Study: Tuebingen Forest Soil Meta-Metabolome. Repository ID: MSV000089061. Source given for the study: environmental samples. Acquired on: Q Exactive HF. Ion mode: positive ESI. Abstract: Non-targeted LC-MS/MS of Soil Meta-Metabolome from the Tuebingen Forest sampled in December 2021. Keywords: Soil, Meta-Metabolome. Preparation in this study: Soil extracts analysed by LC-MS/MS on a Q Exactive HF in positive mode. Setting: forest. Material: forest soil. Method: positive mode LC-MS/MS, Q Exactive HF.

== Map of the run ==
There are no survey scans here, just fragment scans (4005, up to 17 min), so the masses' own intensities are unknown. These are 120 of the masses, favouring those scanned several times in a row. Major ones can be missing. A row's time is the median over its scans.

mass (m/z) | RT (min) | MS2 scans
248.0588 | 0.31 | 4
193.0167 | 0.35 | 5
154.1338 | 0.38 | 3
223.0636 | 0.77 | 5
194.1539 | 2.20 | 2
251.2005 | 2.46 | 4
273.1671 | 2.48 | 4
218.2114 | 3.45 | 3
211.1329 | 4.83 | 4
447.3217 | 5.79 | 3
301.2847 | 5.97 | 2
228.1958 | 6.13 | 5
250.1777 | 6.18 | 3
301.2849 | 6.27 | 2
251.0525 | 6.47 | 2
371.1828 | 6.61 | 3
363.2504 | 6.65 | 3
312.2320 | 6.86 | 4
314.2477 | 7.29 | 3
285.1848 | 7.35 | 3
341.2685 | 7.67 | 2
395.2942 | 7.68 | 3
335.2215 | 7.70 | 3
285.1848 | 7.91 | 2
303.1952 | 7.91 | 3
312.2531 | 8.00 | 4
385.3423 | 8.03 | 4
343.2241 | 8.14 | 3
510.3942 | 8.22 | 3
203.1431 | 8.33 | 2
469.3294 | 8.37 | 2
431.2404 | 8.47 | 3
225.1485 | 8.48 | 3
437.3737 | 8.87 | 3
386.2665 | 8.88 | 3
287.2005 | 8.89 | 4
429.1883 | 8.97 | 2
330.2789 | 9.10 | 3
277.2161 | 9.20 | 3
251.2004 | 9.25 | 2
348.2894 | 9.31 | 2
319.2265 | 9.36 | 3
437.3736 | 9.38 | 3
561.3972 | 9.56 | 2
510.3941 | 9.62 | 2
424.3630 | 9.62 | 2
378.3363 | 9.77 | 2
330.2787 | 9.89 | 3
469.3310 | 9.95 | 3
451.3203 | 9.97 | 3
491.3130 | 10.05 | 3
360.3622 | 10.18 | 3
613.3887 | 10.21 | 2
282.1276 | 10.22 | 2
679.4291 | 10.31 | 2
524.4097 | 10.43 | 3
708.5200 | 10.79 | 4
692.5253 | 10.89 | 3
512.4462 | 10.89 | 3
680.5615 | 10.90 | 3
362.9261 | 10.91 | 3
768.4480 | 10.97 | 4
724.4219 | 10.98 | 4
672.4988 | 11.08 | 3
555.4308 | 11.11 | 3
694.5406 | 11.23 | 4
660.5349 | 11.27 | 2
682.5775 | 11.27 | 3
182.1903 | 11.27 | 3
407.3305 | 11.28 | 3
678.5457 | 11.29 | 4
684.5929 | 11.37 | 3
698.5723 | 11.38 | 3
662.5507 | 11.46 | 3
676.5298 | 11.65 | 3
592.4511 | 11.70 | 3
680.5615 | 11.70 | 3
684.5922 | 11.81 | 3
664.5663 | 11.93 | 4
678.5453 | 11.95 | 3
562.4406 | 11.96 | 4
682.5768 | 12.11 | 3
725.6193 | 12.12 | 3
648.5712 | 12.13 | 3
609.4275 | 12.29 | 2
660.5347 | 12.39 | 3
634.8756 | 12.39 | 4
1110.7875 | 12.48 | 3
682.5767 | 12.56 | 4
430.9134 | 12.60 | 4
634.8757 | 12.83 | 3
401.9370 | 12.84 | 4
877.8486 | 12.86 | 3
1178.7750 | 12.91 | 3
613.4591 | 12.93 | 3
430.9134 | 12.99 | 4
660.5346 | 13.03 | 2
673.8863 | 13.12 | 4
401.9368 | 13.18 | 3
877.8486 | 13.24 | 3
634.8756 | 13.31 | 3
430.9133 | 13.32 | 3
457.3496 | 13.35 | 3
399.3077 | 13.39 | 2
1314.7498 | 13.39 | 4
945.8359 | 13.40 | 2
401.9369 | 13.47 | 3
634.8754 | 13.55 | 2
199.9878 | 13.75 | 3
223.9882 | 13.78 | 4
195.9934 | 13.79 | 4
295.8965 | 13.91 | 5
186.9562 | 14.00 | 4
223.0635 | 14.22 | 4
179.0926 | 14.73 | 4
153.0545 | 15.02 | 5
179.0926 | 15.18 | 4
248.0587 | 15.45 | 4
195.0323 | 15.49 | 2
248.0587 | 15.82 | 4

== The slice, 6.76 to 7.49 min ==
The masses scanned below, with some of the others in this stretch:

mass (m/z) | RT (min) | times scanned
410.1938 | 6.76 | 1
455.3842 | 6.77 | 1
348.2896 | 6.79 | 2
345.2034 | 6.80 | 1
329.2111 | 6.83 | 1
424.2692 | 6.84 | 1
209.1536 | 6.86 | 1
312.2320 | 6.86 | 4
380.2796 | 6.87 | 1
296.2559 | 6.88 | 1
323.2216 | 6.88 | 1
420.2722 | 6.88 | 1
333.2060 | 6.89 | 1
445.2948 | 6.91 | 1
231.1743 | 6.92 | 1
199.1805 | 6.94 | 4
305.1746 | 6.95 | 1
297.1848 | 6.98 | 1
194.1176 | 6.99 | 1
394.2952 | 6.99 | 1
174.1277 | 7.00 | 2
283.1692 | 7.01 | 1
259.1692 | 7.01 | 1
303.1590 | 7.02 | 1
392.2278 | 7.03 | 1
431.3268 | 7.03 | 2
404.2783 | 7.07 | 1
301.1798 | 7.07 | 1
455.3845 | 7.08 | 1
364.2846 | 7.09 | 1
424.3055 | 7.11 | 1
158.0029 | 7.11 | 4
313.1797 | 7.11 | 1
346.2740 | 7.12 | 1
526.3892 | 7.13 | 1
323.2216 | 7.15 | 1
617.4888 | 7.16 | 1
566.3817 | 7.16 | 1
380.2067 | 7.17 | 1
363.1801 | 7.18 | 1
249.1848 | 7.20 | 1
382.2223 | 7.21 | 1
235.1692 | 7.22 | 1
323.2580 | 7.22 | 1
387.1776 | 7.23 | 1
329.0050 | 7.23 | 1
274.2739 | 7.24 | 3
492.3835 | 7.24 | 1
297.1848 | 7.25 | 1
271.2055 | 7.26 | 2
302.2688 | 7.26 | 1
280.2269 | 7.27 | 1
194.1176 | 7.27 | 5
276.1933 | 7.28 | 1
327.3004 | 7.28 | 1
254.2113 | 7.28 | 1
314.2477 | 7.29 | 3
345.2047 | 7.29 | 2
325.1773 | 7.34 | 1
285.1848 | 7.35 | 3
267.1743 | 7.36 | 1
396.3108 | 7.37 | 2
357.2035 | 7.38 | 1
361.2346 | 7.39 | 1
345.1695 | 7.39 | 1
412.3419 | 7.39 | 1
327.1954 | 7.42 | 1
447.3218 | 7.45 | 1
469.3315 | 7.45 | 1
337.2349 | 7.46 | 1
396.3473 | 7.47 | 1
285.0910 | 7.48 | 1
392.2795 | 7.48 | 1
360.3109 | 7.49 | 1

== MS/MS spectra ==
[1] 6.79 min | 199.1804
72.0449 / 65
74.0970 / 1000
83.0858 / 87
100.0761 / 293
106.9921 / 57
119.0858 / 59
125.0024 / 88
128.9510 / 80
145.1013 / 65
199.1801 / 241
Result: Likely formula C11H22N2O ([M+H]+, ion C11H23N2O+). Likely class: Organic carbonic acids and derivatives.
Candidates for C11H22N2O [M+H]+, with the chance of each: 3-cyclohexyl-1,1-diethylurea, CCN(CC)C(=O)NC1CCCCC1, p=45% | none of these, p=55%
Assigned peaks: m/z 199.1801 precursor | m/z 100.0761 C5H10NO+ (C6H13N lost) | m/z 83.0858 C6H11+ | m/z 74.0970 C4H12N+ | m/z 72.0449 C3H6NO+

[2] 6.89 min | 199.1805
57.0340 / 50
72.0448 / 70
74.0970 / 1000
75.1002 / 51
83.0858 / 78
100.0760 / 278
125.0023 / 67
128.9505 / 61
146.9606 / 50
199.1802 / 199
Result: Likely formula C11H22N2O ([M+H]+, ion C11H23N2O+). Likely class: Organic carbonic acids and derivatives.
Candidates for C11H22N2O [M+H]+, with the chance of each: 3-cyclohexyl-1,1-diethylurea, CCN(CC)C(=O)NC1CCCCC1, p=45% | none of these, p=55%
Assigned peaks: m/z 199.1802 precursor | m/z 100.0760 C5H10NO+ (C6H13N lost) | m/z 83.0858 C6H11+ | m/z 74.0970 C4H12N+ | m/z 72.0448 C3H6NO+ | m/z 57.0340 C3H5O+

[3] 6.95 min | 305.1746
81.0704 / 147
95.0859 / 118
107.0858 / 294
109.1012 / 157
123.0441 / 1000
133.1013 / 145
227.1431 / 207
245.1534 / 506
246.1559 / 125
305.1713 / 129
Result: Ion formula C18H25O4+; adduct and structure open.
Assigned peaks: m/z 245.1534 C16H21O2+ (C2H4O2 lost) | m/z 227.1431 C16H19O+ (C2H6O3 lost) | m/z 123.0441 C7H7O2+ | m/z 109.1012 C8H13+ | m/z 107.0858 C8H11+ | m/z 95.0859 C7H11+ | m/z 81.0704 C6H9+

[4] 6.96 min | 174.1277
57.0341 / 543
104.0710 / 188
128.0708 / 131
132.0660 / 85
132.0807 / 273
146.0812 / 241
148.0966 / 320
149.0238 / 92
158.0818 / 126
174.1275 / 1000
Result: Tentative composition C12H16N+. Much of the strong signal is not assigned to this ion.

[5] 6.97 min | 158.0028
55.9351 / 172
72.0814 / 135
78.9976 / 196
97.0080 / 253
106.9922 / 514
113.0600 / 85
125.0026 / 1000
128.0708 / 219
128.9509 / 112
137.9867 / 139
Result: No confident match or formula.

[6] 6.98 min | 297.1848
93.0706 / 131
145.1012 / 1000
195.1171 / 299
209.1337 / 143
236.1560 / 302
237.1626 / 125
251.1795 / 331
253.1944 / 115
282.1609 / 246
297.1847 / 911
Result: Ion formula C20H25O2+; adduct and structure open. Likely class: Prenol lipids.
Assigned peaks: m/z 297.1847 precursor | m/z 282.1609 C19H22O2+• | m/z 253.1944 C19H25+ (CO2 lost) | m/z 251.1795 C19H23+ (CH2O2 lost) | m/z 236.1560 C18H20+• | m/z 209.1337 C16H17+ (C4H8O2 lost) | m/z 195.1171 C15H15+ | m/z 145.1012 C11H13+ | m/z 93.0706 C7H9+

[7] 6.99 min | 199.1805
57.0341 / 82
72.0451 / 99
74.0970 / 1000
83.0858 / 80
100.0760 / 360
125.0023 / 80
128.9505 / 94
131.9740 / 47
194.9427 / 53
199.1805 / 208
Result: Likely formula C11H22N2O ([M+H]+, ion C11H23N2O+). Likely class: Organic carbonic acids and derivatives.
Candidates for C11H22N2O [M+H]+, with the chance of each: 3-cyclohexyl-1,1-diethylurea, CCN(CC)C(=O)NC1CCCCC1, p=45% | none of these, p=55%
Assigned peaks: m/z 199.1805 precursor | m/z 100.0760 C5H10NO+ (C6H13N lost) | m/z 83.0858 C6H11+ | m/z 74.0970 C4H12N+ | m/z 72.0451 C3H6NO+ | m/z 57.0341 C3H5O+

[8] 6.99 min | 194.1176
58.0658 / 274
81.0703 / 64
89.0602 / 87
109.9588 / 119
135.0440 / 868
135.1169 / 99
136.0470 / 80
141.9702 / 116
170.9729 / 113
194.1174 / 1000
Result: Ion formula C11H16NO2+; adduct and structure open.
Assigned peaks: m/z 194.1174 precursor | m/z 135.0440 C8H7O2+ (C3H9N lost) | m/z 81.0703 C6H9+ | m/z 58.0658 C3H8N+

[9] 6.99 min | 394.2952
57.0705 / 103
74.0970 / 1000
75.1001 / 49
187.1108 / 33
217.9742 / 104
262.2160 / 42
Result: Ion formula C23H40NO4+; adduct and structure open.
Assigned peaks: m/z 262.2160 C17H28NO+ | m/z 74.0970 C4H12N+ | m/z 57.0705 C4H9+

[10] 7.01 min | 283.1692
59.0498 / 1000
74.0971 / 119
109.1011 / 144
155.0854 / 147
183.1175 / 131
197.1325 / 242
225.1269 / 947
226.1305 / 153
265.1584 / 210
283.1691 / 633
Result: Ion formula C19H23O2+; adduct and structure open.
Assigned peaks: m/z 283.1691 precursor | m/z 265.1584 C19H21O+ (H2O lost) | m/z 225.1269 C16H17O+ (C3H6O lost) | m/z 197.1325 C15H17+ (C4H6O2 lost) | m/z 183.1175 C14H15+ | m/z 155.0854 C12H11+ | m/z 109.1011 C8H13+ | m/z 59.0498 C3H7O+

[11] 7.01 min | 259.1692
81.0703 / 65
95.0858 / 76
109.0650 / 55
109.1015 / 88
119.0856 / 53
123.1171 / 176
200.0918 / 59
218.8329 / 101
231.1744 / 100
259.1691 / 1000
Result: Ion formula C17H23O2+; adduct and structure open.
Assigned peaks: m/z 259.1691 precursor | m/z 231.1744 C16H23O+ (CO lost) | m/z 123.1171 C9H15+ | m/z 119.0856 C9H11+ | m/z 109.1015 C8H13+ | m/z 109.0650 C7H9O+ | m/z 95.0858 C7H11+ | m/z 81.0703 C6H9+

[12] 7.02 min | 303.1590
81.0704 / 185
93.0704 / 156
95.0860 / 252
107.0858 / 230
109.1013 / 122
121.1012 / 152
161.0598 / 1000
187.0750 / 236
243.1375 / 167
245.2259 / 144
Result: Likely formula C18H22O4 ([M+H]+, ion C18H23O4+).
Candidates for C18H22O4 [M+H]+, with the chance of each: COC(=O)C1(C)CCCC2(C)c3cc(O)c(O)cc3C=CC12, p=10% | COc1ccc2c(c1)C(=O)CC1C(C)(OC=O)CCCC21C, p=9% | COC(=O)C1(C)CCCC2(C)c3ccc(O)cc3C(=O)CC12, p=7% | COc1ccc2c(c1)C1(C)CCCC(C)(C(=O)O)C1CC2=O, p=5% | COC(=O)C1(C)CCCC2(C)c3cc(O)ccc3C(=O)CC12 (in silico), p=4% | none of these, p=65%
Assigned peaks: m/z 243.1375 C16H19O2+ (C2H4O2 lost) | m/z 187.0750 C12H11O2+ | m/z 161.0598 C10H9O2+ | m/z 109.1013 C8H13+ | m/z 107.0858 C8H11+ | m/z 95.0860 C7H11+ | m/z 93.0704 C7H9+ | m/z 81.0704 C6H9+

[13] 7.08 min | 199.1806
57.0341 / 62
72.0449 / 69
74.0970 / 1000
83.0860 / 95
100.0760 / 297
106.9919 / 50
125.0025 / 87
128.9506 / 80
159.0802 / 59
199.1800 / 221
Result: Likely formula C11H22N2O ([M+H]+, ion C11H23N2O+). Likely class: Organic carbonic acids and derivatives.
Candidates for C11H22N2O [M+H]+, with the chance of each: 3-cyclohexyl-1,1-diethylurea, CCN(CC)C(=O)NC1CCCCC1, p=45% | none of these, p=55%
Assigned peaks: m/z 199.1800 precursor | m/z 100.0760 C5H10NO+ (C6H13N lost) | m/z 83.0860 C6H11+ | m/z 74.0970 C4H12N+ | m/z 72.0449 C3H6NO+ | m/z 57.0341 C3H5O+

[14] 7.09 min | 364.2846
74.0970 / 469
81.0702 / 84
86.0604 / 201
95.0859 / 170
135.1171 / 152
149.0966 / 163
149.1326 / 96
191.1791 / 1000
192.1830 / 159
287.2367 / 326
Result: Ion formula C22H38NO3+; adduct and structure open.
Assigned peaks: m/z 287.2367 C20H31O+ (C2H7NO2 lost) | m/z 191.1791 C14H23+ | m/z 149.1326 C11H17+ | m/z 149.0966 C10H13O+ | m/z 95.0859 C7H11+ | m/z 81.0702 C6H9+

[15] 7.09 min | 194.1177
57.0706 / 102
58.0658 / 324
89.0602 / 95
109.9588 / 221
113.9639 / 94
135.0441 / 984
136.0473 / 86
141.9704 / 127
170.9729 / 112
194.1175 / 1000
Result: Ion formula C11H16NO2+; adduct and structure open.
Assigned peaks: m/z 194.1175 precursor | m/z 135.0441 C8H7O2+ (C3H9N lost) | m/z 58.0658 C3H8N+ | m/z 57.0706 C4H9+

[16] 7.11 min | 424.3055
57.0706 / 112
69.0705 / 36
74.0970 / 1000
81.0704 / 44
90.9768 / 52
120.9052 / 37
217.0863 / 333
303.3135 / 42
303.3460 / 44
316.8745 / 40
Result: Tentative composition C24H42NO5+.
Assigned peaks: m/z 217.0863 C13H13O3+ | m/z 81.0704 C6H9+ | m/z 74.0970 C4H12N+ | m/z 57.0706 C4H9+

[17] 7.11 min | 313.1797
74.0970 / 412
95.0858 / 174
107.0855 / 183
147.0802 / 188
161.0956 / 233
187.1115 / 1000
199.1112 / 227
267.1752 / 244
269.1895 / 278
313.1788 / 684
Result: Ion formula C20H25O3+; adduct and structure open.
Assigned peaks: m/z 313.1788 precursor | m/z 269.1895 C19H25O+ (CO2 lost) | m/z 267.1752 C19H23O+ (CH2O2 lost) | m/z 199.1112 C14H15O+ | m/z 187.1115 C13H15O+ | m/z 161.0956 C11H13O+ | m/z 147.0802 C10H11O+ | m/z 107.0855 C8H11+ | m/z 95.0858 C7H11+

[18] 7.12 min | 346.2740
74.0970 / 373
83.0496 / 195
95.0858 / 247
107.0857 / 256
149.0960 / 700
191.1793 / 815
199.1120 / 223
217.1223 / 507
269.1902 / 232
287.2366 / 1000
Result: Tentative composition C22H36NO2+.
Assigned peaks: m/z 287.2366 C20H31O+ (C2H5NO lost) | m/z 269.1902 C19H25O+ | m/z 217.1223 C14H17O2+ | m/z 191.1793 C14H23+ | m/z 149.0960 C10H13O+ | m/z 107.0857 C8H11+ | m/z 95.0858 C7H11+ | m/z 83.0496 C5H7O+ | m/z 74.0970 C4H12N+

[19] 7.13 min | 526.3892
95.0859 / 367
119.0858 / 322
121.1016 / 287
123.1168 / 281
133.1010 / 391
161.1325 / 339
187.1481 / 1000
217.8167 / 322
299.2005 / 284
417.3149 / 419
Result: Ion formula C33H52NO4+; adduct and structure open.
Assigned peaks: m/z 417.3149 C30H41O+ | m/z 299.2005 C20H27O2+ | m/z 187.1481 C14H19+ | m/z 161.1325 C12H17+ | m/z 123.1168 C9H15+ | m/z 119.0858 C9H11+ | m/z 95.0859 C7H11+

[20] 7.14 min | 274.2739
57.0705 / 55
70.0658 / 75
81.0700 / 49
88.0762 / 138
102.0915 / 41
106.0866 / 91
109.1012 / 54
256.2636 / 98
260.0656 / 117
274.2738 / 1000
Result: Ion formula C16H36NO2+; adduct and structure open.
Assigned peaks: m/z 274.2738 precursor | m/z 256.2636 C16H34NO+ (H2O lost) | m/z 109.1012 C8H13+ | m/z 81.0700 C6H9+ | m/z 57.0705 C4H9+

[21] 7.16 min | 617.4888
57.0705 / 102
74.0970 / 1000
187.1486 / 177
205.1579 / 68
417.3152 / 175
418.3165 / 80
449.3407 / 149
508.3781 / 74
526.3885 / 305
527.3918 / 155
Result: No annotation.

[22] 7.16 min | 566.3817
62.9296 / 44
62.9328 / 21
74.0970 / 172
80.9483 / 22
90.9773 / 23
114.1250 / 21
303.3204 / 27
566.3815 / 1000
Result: Tentative composition C33H53NNaO5+. Another ion of the same compound would help confirm this.
Assigned peaks: m/z 566.3815 precursor | m/z 74.0970 C4H12N+

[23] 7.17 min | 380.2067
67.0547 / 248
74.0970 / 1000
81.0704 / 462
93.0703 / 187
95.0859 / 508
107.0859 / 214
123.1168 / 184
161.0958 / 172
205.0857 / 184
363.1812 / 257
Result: Ion formula C20H30NO6+; adduct and structure open.
Assigned peaks: m/z 363.1812 C20H27O6+ (NH3 lost) | m/z 205.0857 C12H13O3+ | m/z 161.0958 C11H13O+ | m/z 123.1168 C9H15+ | m/z 107.0859 C8H11+ | m/z 95.0859 C7H11+ | m/z 93.0703 C7H9+ | m/z 81.0704 C6H9+ | m/z 67.0547 C5H7+

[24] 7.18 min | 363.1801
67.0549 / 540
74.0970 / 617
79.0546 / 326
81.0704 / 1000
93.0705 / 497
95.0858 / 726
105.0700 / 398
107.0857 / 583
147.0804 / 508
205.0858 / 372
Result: Ion formula C20H27O6+; adduct and structure open.
Assigned peaks: m/z 205.0858 C12H13O3+ | m/z 147.0804 C10H11O+ | m/z 107.0857 C8H11+ | m/z 105.0700 C8H9+ | m/z 95.0858 C7H11+ | m/z 93.0705 C7H9+ | m/z 81.0704 C6H9+ | m/z 79.0546 C6H7+ | m/z 67.0549 C5H7+

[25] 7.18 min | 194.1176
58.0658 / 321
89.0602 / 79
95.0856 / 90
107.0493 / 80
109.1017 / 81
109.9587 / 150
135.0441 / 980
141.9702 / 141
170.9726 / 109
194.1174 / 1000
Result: Ion formula C11H16NO2+; adduct and structure open.
Assigned peaks: m/z 194.1174 precursor | m/z 135.0441 C8H7O2+ (C3H9N lost) | m/z 109.1017 C8H13+ (C3H3NO2 lost) | m/z 107.0493 C7H7O+ (C4H9NO lost) | m/z 95.0856 C7H11+ (C4H5NO2 lost) | m/z 58.0658 C3H8N+

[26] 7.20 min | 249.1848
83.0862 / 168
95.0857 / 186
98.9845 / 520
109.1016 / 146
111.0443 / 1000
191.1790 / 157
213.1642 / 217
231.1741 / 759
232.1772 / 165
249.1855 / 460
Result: Likely formula C16H24O2 ([M+H]+, ion C16H25O2+).
Assigned peaks: m/z 249.1855 precursor | m/z 231.1741 C16H23O+ (H2O lost) | m/z 213.1642 C16H21+ (2 H2O lost) | m/z 191.1790 C14H23+ (C2H2O2 lost) | m/z 111.0443 C6H7O2+ | m/z 109.1016 C8H13+ | m/z 95.0857 C7H11+ | m/z 83.0862 C6H11+

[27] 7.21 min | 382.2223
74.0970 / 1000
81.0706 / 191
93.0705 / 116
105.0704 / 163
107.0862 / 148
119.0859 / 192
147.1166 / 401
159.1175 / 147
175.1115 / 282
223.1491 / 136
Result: Ion formula C20H32NO6+; adduct and structure open.
Assigned peaks: m/z 223.1491 C17H19+ | m/z 175.1115 C12H15O+ | m/z 159.1175 C12H15+ | m/z 147.1166 C11H15+ | m/z 119.0859 C9H11+ | m/z 107.0862 C8H11+ | m/z 105.0704 C8H9+ | m/z 93.0705 C7H9+ | m/z 81.0706 C6H9+

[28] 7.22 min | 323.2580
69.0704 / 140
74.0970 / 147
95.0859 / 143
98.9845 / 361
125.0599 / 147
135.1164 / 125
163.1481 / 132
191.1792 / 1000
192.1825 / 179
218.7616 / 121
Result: Likely formula C20H34O3 ([M+H]+, ion C20H35O3+).
Assigned peaks: m/z 191.1792 C14H23+ | m/z 163.1481 C12H19+ | m/z 125.0599 C7H9O2+ | m/z 95.0859 C7H11+ | m/z 69.0704 C5H9+

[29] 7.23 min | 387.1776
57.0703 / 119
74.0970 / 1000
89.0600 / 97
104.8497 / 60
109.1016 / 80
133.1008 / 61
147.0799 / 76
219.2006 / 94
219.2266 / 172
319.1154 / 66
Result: Ion formula C20H28NaO6+; adduct and structure open. Another ion of the same compound would help confirm this. Much of the strong signal is not assigned to this ion.

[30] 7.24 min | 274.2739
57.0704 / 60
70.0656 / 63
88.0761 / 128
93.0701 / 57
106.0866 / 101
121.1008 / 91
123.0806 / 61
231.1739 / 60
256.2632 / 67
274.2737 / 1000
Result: Ion formula C16H36NO2+; adduct and structure open.
Assigned peaks: m/z 274.2737 precursor | m/z 256.2632 C16H34NO+ (H2O lost) | m/z 93.0701 C7H9+ | m/z 57.0704 C4H9+

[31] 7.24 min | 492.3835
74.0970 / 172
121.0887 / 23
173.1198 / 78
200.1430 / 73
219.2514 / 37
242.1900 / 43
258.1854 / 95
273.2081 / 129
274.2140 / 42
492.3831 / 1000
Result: Fragments with one fitting formula: 74.0970 C4H12N+.

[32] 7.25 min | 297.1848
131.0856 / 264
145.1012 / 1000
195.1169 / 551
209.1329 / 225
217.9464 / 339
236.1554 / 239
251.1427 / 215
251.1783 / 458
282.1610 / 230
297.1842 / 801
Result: Ion formula C20H25O2+; adduct and structure open. Likely class: Prenol lipids.
Assigned peaks: m/z 297.1842 precursor | m/z 282.1610 C19H22O2+• | m/z 251.1427 C18H19O+ (C2H6O lost) | m/z 236.1554 C18H20+• | m/z 209.1329 C16H17+ (C4H8O2 lost) | m/z 195.1169 C15H15+ | m/z 145.1012 C11H13+ | m/z 131.0856 C10H11+

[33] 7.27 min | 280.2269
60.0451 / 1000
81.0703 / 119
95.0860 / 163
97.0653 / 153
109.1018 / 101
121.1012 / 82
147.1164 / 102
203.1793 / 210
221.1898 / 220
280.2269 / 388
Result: Ion formula C17H30NO2+; adduct and structure open.
Assigned peaks: m/z 280.2269 precursor | m/z 221.1898 C15H25O+ (C2H5NO lost) | m/z 203.1793 C15H23+ (C2H7NO2 lost) | m/z 147.1164 C11H15+ | m/z 109.1018 C8H13+ | m/z 97.0653 C6H9O+ | m/z 95.0860 C7H11+ | m/z 81.0703 C6H9+ | m/z 60.0451 C2H6NO+

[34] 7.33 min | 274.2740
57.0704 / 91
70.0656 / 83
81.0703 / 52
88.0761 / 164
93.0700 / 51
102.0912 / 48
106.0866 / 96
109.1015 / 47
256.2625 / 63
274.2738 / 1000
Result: Ion formula C16H36NO2+; adduct and structure open.
Assigned peaks: m/z 274.2738 precursor | m/z 109.1015 C8H13+ | m/z 93.0700 C7H9+ | m/z 81.0703 C6H9+ | m/z 57.0704 C4H9+

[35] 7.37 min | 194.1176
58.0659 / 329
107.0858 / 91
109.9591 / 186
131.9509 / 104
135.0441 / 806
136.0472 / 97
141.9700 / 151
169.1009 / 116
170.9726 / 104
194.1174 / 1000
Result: Ion formula C11H16NO2+; adduct and structure open.
Assigned peaks: m/z 194.1174 precursor | m/z 135.0441 C8H7O2+ (C3H9N lost) | m/z 107.0858 C8H11+ (C3H5NO2 lost) | m/z 58.0659 C3H8N+

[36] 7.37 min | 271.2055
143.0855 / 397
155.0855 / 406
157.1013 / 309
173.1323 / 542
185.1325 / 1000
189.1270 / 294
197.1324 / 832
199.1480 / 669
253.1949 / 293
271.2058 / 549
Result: Formula only (level 4): ion C19H27O+; adduct uncertain.
Assigned peaks: m/z 271.2058 precursor | m/z 253.1949 C19H25+ (H2O lost) | m/z 199.1480 C15H19+ (C4H8O lost) | m/z 197.1324 C15H17+ (C4H10O lost) | m/z 189.1270 C13H17O+ (C6H10 lost) | m/z 185.1325 C14H17+ (C5H10O lost) | m/z 173.1323 C13H17+ (C6H10O lost) | m/z 157.1013 C12H13+ | m/z 155.0855 C12H11+ | m/z 143.0855 C11H11+

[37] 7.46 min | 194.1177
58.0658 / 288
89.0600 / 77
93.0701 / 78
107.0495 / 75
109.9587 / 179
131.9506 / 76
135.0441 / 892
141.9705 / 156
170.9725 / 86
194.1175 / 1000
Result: Ion formula C11H16NO2+; adduct and structure open.
Assigned peaks: m/z 194.1175 precursor | m/z 135.0441 C8H7O2+ (C3H9N lost) | m/z 107.0495 C7H7O+ (C4H9NO lost) | m/z 93.0701 C7H9+ | m/z 58.0658 C3H8N+

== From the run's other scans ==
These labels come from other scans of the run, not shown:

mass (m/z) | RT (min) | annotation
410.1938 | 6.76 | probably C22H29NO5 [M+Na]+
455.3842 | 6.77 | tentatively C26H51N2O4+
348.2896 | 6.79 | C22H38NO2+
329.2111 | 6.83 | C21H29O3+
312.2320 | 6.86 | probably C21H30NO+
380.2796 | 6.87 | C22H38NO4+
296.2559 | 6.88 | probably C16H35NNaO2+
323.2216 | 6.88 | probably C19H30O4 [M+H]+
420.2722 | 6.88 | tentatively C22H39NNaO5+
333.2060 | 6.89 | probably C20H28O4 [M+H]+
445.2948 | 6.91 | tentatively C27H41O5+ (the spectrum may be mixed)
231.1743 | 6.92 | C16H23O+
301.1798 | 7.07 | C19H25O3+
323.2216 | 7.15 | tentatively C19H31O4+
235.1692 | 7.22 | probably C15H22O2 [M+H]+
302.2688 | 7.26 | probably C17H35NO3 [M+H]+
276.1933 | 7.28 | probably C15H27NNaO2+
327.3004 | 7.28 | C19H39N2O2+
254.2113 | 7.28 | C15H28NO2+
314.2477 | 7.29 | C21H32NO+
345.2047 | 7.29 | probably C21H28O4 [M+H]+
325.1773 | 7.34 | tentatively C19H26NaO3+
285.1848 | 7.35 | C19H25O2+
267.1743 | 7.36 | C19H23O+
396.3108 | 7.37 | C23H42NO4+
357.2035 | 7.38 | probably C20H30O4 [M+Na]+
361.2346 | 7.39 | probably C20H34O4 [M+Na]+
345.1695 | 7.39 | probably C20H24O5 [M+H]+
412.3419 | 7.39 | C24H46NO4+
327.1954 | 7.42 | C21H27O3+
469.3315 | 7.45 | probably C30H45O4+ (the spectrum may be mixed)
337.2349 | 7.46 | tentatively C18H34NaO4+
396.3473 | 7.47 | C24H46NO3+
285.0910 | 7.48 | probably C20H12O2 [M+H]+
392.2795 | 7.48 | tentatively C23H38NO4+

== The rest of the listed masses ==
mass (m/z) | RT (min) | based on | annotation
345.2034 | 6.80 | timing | probably [M+Na]+ of the molecule that gives 323.2216 (C19H30O4)
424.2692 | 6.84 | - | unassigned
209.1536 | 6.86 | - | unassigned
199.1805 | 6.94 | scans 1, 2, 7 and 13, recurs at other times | probably C11H22N2O [M+H]+ (perhaps background, or a peak's tail)
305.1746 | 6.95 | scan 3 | C18H25O4+
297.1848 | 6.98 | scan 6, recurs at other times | C20H25O2+ (perhaps background, or a peak's tail)
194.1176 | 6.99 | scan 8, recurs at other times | C11H16NO2+ (perhaps background, or a peak's tail)
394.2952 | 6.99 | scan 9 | C23H40NO4+
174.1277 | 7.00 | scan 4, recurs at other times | tentatively C12H16N+ (the spectrum may be mixed) (perhaps background, or a peak's tail)
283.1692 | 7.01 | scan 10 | C19H23O2+
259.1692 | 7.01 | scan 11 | C17H23O2+
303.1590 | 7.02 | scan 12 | probably C18H22O4 [M+H]+
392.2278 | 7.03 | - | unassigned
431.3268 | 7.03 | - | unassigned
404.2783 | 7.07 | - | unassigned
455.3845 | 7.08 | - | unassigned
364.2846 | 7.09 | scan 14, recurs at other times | C22H38NO3+ (perhaps background, or a peak's tail)
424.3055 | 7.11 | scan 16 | tentatively C24H42NO5+
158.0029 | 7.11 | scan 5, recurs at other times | unassigned (perhaps background, or a peak's tail)
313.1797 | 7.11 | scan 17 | C20H25O3+
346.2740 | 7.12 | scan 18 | tentatively C22H36NO2+
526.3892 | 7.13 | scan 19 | C33H52NO4+
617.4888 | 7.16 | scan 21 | unassigned
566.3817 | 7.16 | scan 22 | tentatively C33H53NNaO5+
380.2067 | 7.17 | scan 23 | C20H30NO6+
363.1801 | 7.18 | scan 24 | C20H27O6+
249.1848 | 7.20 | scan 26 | probably C16H24O2 [M+H]+
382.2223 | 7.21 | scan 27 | C20H32NO6+
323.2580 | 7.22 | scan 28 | probably C20H34O3 [M+H]+
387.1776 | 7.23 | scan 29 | probably C20H28NaO6+ (the spectrum may be mixed)
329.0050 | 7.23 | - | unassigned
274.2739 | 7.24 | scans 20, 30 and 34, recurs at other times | C16H36NO2+ (perhaps background, or a peak's tail)
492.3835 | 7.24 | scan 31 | unassigned
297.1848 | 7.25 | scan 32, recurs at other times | C20H25O2+ (perhaps background, or a peak's tail)
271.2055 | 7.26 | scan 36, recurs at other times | C19H27O+ (perhaps background, or a peak's tail)
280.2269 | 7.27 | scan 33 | C17H30NO2+
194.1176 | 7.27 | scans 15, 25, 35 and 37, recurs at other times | C11H16NO2+ (perhaps background, or a peak's tail)
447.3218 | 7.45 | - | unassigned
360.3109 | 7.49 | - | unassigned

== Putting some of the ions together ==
- At 6.88 min, 2 masses probably come from one molecule, C19H30O4: 323.2216 [M+H]+ and 345.2034 [M+Na]+.